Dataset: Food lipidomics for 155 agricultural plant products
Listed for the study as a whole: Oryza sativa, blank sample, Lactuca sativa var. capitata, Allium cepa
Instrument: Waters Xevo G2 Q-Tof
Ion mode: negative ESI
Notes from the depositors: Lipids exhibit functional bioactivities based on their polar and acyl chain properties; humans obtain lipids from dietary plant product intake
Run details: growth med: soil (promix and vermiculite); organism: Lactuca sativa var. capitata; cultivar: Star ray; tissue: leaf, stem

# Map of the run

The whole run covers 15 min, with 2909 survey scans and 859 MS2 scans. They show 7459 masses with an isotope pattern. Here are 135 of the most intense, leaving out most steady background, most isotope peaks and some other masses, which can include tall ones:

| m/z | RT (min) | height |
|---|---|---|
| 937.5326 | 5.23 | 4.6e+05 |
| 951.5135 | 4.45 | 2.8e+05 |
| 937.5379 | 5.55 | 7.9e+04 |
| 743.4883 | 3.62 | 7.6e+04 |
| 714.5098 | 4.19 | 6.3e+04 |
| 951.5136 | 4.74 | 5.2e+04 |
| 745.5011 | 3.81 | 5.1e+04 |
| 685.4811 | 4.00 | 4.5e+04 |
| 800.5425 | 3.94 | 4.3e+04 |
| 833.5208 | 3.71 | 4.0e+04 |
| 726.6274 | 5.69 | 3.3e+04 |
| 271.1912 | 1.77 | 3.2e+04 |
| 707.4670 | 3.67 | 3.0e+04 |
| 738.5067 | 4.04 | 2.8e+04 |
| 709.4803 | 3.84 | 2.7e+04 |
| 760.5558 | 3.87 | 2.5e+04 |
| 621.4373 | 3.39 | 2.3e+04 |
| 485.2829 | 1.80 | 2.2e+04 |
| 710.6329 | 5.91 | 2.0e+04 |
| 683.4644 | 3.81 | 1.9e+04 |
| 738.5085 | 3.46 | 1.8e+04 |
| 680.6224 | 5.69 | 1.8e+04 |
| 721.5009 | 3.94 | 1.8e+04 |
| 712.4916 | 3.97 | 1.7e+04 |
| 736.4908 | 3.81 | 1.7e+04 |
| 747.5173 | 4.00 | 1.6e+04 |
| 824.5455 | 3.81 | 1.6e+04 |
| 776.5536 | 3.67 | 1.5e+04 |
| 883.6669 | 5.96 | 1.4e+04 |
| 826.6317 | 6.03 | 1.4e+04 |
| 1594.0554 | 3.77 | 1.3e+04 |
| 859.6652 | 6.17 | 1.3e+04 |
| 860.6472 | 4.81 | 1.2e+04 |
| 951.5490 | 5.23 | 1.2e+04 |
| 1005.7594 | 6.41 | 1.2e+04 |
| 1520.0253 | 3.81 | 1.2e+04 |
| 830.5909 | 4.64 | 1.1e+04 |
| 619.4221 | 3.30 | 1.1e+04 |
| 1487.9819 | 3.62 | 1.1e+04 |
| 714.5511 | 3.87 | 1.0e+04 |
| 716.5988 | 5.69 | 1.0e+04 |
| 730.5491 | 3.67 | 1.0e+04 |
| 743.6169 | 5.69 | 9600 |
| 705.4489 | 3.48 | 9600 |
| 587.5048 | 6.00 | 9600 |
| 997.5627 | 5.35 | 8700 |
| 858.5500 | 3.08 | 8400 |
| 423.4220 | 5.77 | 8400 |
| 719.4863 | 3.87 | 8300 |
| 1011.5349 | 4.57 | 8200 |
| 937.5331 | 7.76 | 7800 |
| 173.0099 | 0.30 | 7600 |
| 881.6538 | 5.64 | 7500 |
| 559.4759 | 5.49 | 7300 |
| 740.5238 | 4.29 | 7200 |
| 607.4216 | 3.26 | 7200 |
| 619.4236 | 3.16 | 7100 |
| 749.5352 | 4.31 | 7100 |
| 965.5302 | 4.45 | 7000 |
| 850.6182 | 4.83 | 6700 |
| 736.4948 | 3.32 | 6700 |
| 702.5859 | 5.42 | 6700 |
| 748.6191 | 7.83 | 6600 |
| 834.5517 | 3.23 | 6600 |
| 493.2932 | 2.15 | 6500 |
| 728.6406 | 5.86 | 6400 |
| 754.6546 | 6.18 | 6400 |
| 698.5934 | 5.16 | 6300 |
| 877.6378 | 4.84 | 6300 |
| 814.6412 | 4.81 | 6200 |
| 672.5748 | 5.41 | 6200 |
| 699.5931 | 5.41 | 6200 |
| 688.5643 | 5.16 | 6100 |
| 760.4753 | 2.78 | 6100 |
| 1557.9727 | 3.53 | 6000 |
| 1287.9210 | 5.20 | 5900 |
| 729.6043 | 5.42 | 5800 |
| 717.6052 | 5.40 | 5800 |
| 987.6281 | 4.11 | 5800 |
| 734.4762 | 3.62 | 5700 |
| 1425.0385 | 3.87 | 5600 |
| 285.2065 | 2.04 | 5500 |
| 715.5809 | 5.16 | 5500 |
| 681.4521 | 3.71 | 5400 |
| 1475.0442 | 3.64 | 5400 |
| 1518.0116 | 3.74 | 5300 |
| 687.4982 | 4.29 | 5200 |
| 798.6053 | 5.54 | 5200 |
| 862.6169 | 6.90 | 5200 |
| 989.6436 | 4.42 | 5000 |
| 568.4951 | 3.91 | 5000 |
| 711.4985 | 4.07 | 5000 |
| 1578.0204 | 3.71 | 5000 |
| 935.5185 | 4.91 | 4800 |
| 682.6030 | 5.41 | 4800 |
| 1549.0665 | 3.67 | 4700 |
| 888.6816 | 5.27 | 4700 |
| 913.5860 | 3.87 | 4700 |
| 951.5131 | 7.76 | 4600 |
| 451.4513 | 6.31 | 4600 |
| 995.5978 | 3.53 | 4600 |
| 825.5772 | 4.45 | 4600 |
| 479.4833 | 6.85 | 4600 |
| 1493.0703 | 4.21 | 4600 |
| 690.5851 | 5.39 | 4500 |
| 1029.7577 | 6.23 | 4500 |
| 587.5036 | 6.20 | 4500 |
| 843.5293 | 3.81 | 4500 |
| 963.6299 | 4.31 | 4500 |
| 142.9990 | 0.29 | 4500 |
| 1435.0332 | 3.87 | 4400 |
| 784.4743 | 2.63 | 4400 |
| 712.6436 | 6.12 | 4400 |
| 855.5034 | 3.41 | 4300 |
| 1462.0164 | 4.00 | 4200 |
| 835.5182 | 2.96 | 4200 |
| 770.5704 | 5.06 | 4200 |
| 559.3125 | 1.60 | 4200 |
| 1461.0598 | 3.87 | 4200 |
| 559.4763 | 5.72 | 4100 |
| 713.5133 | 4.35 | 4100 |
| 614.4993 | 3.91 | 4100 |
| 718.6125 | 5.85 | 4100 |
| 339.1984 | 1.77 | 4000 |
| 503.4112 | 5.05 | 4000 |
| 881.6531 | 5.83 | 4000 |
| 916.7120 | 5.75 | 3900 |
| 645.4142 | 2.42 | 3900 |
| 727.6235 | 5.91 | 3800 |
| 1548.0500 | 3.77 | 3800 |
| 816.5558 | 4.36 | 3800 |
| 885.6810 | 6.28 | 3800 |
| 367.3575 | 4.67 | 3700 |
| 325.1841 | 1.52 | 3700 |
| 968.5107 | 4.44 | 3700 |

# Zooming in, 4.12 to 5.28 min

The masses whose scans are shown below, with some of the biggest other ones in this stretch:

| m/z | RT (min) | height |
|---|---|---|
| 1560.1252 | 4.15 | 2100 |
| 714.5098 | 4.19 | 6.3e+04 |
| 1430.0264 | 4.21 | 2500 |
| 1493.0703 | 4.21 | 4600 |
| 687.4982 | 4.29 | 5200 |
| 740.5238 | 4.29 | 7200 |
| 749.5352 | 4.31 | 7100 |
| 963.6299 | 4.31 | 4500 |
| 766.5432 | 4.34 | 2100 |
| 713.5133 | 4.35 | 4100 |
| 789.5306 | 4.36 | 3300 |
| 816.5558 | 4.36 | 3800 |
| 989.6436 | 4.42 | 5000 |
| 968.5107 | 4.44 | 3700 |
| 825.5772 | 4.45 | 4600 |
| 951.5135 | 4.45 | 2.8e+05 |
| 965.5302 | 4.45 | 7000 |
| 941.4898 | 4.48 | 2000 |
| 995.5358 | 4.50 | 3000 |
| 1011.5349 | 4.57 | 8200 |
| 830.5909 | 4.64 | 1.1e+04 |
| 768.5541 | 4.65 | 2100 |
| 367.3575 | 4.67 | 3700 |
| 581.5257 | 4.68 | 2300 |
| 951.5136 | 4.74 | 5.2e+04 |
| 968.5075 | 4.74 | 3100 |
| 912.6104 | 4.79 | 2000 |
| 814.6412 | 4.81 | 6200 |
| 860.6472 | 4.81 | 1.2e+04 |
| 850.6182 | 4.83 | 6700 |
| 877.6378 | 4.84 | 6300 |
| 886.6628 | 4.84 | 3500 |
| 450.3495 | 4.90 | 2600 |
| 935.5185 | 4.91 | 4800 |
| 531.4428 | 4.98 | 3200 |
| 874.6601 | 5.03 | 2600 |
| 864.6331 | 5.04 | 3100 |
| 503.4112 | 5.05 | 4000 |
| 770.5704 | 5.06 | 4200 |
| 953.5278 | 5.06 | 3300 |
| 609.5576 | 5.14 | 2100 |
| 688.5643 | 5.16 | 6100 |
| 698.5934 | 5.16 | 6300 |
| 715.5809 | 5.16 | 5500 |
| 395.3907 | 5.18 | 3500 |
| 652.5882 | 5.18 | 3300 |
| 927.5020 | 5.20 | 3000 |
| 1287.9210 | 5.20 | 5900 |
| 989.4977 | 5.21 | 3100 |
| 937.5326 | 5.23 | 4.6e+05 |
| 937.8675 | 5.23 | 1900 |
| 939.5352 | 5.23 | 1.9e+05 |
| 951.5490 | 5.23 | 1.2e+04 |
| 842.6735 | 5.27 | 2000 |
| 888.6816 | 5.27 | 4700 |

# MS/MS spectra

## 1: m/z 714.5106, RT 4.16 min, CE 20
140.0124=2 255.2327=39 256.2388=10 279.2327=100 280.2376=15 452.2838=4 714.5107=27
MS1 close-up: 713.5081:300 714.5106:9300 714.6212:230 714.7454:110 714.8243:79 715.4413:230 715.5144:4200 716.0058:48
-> Level 3: PE 16:0_18:2 | C39H74NO8P | [M-H]-.
Assigned peaks:
  255.2327: C16H31O2-
  279.2327: C18H31O2-
  714.5107: precursor

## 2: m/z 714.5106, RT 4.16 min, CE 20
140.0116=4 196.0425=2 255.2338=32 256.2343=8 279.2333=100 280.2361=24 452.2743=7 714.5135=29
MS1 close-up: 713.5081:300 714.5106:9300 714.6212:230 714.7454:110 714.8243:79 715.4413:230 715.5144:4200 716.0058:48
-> [M-H]- of PE 16:0_18:2, C39H74NO8P (rule-based lipid annotation).
Assigned peaks:
  140.0116: C2H7NO4P-
  255.2338: C16H31O2-
  279.2333: C18H31O2-
  452.2743: C21H43NO7P-
  714.5135: precursor

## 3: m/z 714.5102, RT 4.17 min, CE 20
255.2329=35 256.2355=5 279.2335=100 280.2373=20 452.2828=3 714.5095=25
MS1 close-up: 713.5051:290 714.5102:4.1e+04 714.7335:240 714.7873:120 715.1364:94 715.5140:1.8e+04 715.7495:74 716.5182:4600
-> phosphatidylethanolamine; PE 16:0_18:2; C39H74NO8P; [M-H]-.
Assigned peaks:
  255.2329: C16H31O2-
  279.2335: C18H31O2-
  714.5095: precursor

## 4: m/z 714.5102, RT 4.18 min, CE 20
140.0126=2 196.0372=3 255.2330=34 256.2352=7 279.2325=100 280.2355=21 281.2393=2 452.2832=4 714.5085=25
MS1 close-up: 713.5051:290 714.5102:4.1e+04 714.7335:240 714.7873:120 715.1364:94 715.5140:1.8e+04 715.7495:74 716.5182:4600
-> Level 3: PE 16:0_18:2 | C39H74NO8P | [M-H]-.
Assigned peaks:
  255.2330: C16H31O2-
  279.2325: C18H31O2-
  714.5085: precursor

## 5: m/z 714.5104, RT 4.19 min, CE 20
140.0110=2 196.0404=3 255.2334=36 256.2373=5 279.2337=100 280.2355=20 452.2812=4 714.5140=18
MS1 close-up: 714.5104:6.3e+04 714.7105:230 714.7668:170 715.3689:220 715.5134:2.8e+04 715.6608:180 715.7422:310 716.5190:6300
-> Fragments are those of a phosphatidylethanolamine. Mass fits PE 16:0_18:2, C39H74NO8P, as [M-H]-.
Assigned peaks:
  255.2334: C16H31O2-
  279.2337: C18H31O2-
  714.5140: precursor

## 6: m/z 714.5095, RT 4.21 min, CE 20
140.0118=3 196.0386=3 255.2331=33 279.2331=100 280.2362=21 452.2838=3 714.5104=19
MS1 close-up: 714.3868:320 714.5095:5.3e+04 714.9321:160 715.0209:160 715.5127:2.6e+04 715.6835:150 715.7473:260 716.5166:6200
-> [M-H]- of PE 16:0_18:2, C39H74NO8P (rule-based lipid annotation).
Assigned peaks:
  255.2331: C16H31O2-
  279.2331: C18H31O2-
  714.5104: precursor

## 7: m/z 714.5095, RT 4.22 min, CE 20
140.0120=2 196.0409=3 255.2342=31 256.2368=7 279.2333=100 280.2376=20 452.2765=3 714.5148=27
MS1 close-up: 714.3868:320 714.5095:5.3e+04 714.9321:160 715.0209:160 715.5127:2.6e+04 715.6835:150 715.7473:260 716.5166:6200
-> [M-H]- of PE 16:0_18:2, C39H74NO8P (rule-based lipid annotation).
Assigned peaks:
  255.2342: C16H31O2-
  279.2333: C18H31O2-
  714.5148: precursor

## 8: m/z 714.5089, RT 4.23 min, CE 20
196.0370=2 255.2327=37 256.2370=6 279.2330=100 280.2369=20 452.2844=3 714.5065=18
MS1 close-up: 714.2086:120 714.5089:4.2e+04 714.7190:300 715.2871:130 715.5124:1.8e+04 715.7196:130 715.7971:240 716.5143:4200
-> [M-H]- of PE 16:0_18:2, C39H74NO8P (rule-based lipid annotation). Chain lengths come from the fragments; sn-positions and double-bond positions are open.
Assigned peaks:
  255.2327: C16H31O2-
  279.2330: C18H31O2-
  714.5065: precursor

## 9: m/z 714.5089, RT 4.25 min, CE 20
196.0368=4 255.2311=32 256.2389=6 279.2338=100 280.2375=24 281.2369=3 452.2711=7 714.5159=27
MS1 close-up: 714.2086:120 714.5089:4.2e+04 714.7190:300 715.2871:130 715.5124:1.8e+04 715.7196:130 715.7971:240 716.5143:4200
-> Level 3: PE 16:0_18:2 | C39H74NO8P | [M-H]-. Chain lengths come from the fragments; sn-positions and double-bond positions are open.
Assigned peaks:
  255.2311: C16H31O2-
  279.2338: C18H31O2-
  714.5159: precursor

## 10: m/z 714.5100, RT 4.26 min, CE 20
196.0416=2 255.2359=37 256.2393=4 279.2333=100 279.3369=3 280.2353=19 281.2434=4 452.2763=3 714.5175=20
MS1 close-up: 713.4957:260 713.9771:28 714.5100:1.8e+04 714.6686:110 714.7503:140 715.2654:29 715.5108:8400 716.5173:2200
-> Ion C39H73NO8P-, likely [M-H]- of C39H74NO8P; structure open. Confidence 1.00. Class: Glycerophospholipids.
Assigned peaks:
  279.2333: C18H31O2-

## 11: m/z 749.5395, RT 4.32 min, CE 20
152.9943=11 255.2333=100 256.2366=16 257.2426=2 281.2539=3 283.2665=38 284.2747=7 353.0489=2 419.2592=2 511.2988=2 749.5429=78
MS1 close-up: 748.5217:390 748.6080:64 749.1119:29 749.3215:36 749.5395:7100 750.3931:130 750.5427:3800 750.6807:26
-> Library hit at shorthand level: PG 16:0_18:0 | C40H79O10P | [M-H]-. (phosphatidylglycerol (or its isomer BMP)).
Assigned peaks:
  152.9943: C3H6O5P-
  255.2333: C16H31O2-
  283.2665: C18H35O2-
  419.2592: C21H40O6P-

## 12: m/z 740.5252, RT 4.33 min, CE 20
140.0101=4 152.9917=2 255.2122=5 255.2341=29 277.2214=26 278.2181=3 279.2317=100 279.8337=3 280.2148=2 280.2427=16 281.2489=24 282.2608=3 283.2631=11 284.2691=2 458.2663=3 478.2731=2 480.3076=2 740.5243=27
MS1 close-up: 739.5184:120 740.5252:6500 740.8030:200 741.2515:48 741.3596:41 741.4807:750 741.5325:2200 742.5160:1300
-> Fragments are those of a phosphatidylethanolamine. Mass fits PE 18:1_18:2, C41H76NO8P, as [M-H]-. Chain lengths come from the fragments; sn-positions and double-bond positions are open.
Assigned peaks:
  255.2122: C19H27-
  255.2341: C16H31O2-
  279.2317: C18H31O2-
  281.2489: C18H33O2-
  283.2631: C18H35O2-
  740.5243: precursor

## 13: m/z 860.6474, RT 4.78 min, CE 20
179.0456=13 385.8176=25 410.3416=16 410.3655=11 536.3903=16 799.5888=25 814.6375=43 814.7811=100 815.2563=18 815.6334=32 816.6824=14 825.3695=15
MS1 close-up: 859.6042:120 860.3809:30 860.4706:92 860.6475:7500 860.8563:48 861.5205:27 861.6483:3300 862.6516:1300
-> Tentative composition C47H90NO12-. Much of the strong signal is not assigned to this ion.

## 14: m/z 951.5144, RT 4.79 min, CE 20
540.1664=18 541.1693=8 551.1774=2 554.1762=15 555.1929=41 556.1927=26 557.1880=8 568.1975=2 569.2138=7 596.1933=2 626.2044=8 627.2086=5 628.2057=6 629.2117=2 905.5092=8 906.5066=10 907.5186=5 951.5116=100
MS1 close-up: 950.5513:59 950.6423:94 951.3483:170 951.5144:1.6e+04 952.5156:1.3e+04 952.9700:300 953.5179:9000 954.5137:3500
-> Losses from the precursor: CO2 to 907.5186, CH2O2 to 905.5092. No formula scored well. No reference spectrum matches.

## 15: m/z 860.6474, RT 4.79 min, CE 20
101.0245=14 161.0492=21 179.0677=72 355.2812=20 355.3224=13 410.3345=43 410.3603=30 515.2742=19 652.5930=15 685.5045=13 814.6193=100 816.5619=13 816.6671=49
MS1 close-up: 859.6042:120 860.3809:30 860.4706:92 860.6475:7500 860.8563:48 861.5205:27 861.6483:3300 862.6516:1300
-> Tentative composition C47H90NO12-.

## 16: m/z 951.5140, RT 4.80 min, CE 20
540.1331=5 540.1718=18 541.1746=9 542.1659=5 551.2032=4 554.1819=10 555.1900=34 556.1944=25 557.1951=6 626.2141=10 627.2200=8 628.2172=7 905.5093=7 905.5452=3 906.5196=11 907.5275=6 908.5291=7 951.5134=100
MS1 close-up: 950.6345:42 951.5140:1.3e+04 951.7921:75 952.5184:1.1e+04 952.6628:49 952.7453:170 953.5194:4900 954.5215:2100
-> Losses from the precursor: CO2 to 907.5275, CH2O2 to 905.5093. No formula scored well. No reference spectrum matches.

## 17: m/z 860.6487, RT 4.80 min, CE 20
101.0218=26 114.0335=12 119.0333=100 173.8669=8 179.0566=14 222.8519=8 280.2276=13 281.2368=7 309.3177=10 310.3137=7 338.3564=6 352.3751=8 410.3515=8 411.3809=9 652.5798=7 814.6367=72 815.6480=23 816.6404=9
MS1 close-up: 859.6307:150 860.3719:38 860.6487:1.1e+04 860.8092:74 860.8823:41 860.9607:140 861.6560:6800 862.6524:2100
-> The ion is C47H90NO12-. Confidence 1.00. Class: Sphingolipids.
Assigned peaks:
  179.0566: C6H11O6-
  280.2276: C17H30NO2-
  309.3177: C21H41O-
  310.3137: C20H40NO-
  411.3809: C26H51O3-
  814.6367: C46H88NO10-

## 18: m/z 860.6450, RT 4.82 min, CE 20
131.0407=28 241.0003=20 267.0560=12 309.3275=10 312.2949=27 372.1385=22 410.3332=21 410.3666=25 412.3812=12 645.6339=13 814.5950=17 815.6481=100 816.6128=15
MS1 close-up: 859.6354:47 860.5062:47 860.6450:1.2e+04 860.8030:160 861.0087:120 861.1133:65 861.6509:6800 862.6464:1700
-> The ion is C47H90NO12-. Confidence 0.98. Class: Sphingolipids. This scan alone may not settle the call.
Assigned peaks:
  241.0003: C9H5O8-
  410.3666: C25H48NO3-
  412.3812: C25H50NO3-
  816.6128: C45H86NO11-

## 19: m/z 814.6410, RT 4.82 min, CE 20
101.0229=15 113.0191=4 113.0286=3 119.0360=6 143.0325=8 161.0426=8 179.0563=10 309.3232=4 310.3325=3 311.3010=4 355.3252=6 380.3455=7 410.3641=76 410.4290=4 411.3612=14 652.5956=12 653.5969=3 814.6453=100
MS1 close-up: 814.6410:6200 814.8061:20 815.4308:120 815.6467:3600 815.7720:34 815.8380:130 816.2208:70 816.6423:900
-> Comes out with scan 13, and together they fit one molecule, C46H89NO10, as [M+HCOO]- there and [M-H]- here. A weak lead: HexCer 40:1;O4, C46H89NO10, [M-H]-. Confidence 0.63.
Assigned peaks:
  101.0229: C4H5O3-
  119.0360: C4H7O4-
  179.0563: C6H11O6-
  410.3641: C25H48NO3-
  411.3612: C29H47O-
  814.6453: precursor

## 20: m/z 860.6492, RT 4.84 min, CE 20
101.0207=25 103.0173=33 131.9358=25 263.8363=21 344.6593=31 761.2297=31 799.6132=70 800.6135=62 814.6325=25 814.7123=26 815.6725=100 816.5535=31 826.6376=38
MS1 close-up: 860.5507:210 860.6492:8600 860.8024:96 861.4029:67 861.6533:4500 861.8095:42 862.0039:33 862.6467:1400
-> Elutes with scan 19, and together they fit one molecule, C46H89NO10, as [M-H]- there and [M+HCOO]- here. So this ion is probably C47H90NO12-.

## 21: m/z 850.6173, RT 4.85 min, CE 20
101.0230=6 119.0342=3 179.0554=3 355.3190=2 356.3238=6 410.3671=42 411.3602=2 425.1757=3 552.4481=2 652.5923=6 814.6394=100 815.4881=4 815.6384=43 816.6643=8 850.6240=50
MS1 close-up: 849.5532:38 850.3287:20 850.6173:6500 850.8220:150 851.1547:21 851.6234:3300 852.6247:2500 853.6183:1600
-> Comes out with scan 19, and the two masses fit one molecule, C46H89NO10, as [M-H]- there and [M+Cl]- here. That would make the ion C46H89ClNO10-.
Assigned peaks:
  101.0230: C4H5O3-
  814.6394: C46H88NO10-
  850.6240: precursor

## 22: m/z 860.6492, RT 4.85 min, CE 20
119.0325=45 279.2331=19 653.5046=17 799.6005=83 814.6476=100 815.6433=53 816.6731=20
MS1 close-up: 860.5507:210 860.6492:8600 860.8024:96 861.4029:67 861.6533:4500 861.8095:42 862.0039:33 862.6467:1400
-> Elutes with scan 19, and together they fit one molecule, C46H89NO10, as [M-H]- there and [M+HCOO]- here. The ion is then C47H90NO12-.
Assigned peaks:
  279.2331: C18H31O2-
  653.5046: C38H69O8-
  799.6005: C45H83O11-
  814.6476: C46H88NO10-

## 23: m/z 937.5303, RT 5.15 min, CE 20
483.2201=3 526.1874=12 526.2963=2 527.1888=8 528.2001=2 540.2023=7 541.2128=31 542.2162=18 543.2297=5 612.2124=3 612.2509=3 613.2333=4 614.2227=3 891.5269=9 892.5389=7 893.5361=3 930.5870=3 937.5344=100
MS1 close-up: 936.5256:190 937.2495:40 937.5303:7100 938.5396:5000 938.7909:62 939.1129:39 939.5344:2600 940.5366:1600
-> Losses from the precursor: CO2 to 893.5361, CH2O2 to 891.5269. No formula scored well. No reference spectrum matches.

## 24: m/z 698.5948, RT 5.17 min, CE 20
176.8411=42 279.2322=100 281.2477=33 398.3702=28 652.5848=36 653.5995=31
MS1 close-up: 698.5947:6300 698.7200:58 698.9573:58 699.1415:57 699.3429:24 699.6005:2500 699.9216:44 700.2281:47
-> Tentative composition C41H80NO7-. Confidence 0.59.
Assigned peaks:
  279.2322: C18H31O2-
  281.2477: C18H33O2-
  652.5848: C40H78NO5-

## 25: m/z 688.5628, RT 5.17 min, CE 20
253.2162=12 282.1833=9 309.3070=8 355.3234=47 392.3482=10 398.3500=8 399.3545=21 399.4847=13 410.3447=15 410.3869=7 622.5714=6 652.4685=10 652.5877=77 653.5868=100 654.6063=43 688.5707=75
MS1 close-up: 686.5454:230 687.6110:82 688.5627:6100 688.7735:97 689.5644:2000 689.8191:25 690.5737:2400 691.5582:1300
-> Appears at about the same time as scan 24, and together they fit one molecule, C40H79NO5, as [M+HCOO]- there and [M+Cl]- here. Without that clue: Reads as inorganic or metal-containing ion. Confidence 0.80.

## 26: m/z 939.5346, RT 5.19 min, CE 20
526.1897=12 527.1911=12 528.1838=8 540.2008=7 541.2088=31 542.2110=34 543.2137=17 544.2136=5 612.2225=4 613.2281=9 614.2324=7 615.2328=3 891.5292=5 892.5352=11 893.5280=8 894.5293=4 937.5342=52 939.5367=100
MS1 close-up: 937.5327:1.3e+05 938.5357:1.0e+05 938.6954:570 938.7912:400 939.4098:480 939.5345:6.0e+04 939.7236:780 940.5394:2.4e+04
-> Losses from the precursor: CH2O2 to 893.5280, CH4S to 891.5292. No formula scored well. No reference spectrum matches.

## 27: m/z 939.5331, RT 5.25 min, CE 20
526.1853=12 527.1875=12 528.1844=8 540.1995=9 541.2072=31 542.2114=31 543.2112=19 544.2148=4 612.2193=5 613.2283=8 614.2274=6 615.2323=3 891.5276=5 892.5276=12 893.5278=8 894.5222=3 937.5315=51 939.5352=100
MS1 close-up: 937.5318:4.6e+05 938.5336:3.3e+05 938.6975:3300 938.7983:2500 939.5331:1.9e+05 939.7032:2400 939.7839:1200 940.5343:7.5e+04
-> Losses from the precursor: CH2O2 to 893.5278, CH4S to 891.5276. No formula scored well. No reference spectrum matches.

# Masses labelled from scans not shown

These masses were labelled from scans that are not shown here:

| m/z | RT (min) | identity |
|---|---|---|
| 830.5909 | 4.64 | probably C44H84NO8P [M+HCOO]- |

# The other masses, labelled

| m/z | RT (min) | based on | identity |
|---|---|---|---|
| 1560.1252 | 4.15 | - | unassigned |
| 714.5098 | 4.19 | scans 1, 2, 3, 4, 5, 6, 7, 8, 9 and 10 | PE 16:0_18:2, C39H74NO8P [M-H]- |
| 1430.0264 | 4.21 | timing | probably [2M-H]- of the molecule that gives 714.5098 (PE 16:0_18:2) |
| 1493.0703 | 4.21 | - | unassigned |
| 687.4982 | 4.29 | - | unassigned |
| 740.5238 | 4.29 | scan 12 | PE 18:1_18:2, C41H76NO8P [M-H]- |
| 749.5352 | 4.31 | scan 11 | putatively PG 16:0_18:0 or its isomer BMP, C40H79O10P [M-H]- |
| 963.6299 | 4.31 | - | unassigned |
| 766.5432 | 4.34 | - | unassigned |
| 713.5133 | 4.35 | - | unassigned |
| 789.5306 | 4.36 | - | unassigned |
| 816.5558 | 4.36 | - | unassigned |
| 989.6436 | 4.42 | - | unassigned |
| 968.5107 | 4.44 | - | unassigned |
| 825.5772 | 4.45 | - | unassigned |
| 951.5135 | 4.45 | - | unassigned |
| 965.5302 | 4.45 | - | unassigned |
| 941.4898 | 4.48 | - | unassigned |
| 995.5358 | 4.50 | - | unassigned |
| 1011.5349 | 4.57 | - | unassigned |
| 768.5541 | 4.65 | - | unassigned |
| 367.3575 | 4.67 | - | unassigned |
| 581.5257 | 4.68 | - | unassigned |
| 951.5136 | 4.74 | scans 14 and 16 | unassigned |
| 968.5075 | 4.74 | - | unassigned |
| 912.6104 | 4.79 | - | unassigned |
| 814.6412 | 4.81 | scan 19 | tentatively HexCer 40:1;O4, C46H89NO10 [M-H]- |
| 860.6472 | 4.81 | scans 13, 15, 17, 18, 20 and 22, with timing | probably [M+HCOO]- of the molecule that gives 814.6412 (tentatively HexCer 40:1;O4) |
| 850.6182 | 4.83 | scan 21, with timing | probably [M+Cl]- of the molecule that gives 814.6412 (tentatively HexCer 40:1;O4) |
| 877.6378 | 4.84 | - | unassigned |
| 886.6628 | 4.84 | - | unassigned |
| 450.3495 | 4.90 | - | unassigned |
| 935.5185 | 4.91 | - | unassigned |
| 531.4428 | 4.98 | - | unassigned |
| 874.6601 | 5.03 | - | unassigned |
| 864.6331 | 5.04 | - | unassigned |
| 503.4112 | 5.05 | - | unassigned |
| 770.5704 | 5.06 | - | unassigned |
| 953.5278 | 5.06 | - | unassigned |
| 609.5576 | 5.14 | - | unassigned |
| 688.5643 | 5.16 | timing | probably [M+Cl]- of the molecule that gives 698.5934 (tentatively C40H79NO5) |
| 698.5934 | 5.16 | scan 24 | tentatively C41H80NO7-, which with 652.5882, 688.5643 and 715.5809 fits [M+HCOO]- of C40H79NO5 |
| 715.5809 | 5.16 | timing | probably [M+NO3]- of the molecule that gives 698.5934 (tentatively C40H79NO5) |
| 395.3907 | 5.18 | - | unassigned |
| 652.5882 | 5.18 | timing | probably [M-H]- of the molecule that gives 698.5934 (tentatively C40H79NO5) |
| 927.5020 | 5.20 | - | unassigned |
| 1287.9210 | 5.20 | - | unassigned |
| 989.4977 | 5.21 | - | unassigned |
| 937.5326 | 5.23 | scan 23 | unassigned |
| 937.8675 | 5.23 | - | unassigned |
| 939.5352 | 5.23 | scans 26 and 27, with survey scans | probably an isotope peak of 937.5326 |
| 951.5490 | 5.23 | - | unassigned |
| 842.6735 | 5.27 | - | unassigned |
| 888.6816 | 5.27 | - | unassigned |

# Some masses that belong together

- At 4.19 min, 2 masses probably come from one molecule, PE 16:0_18:2 (C39H74NO8P): 714.5098 [M-H]- and 1430.0264 [2M-H]-.
- At 4.81 min, 3 masses probably come from one molecule, tentatively HexCer 40:1;O4 (C46H89NO10): 814.6412 [M-H]-, 860.6472 [M+HCOO]- and 850.6182 [M+Cl]-.
- At 5.16 min, 4 masses probably come from one molecule, C40H79NO5: 698.5934 [M+HCOO]-, 652.5882 [M-H]-, 688.5643 [M+Cl]- and 715.5809 [M+NO3]-.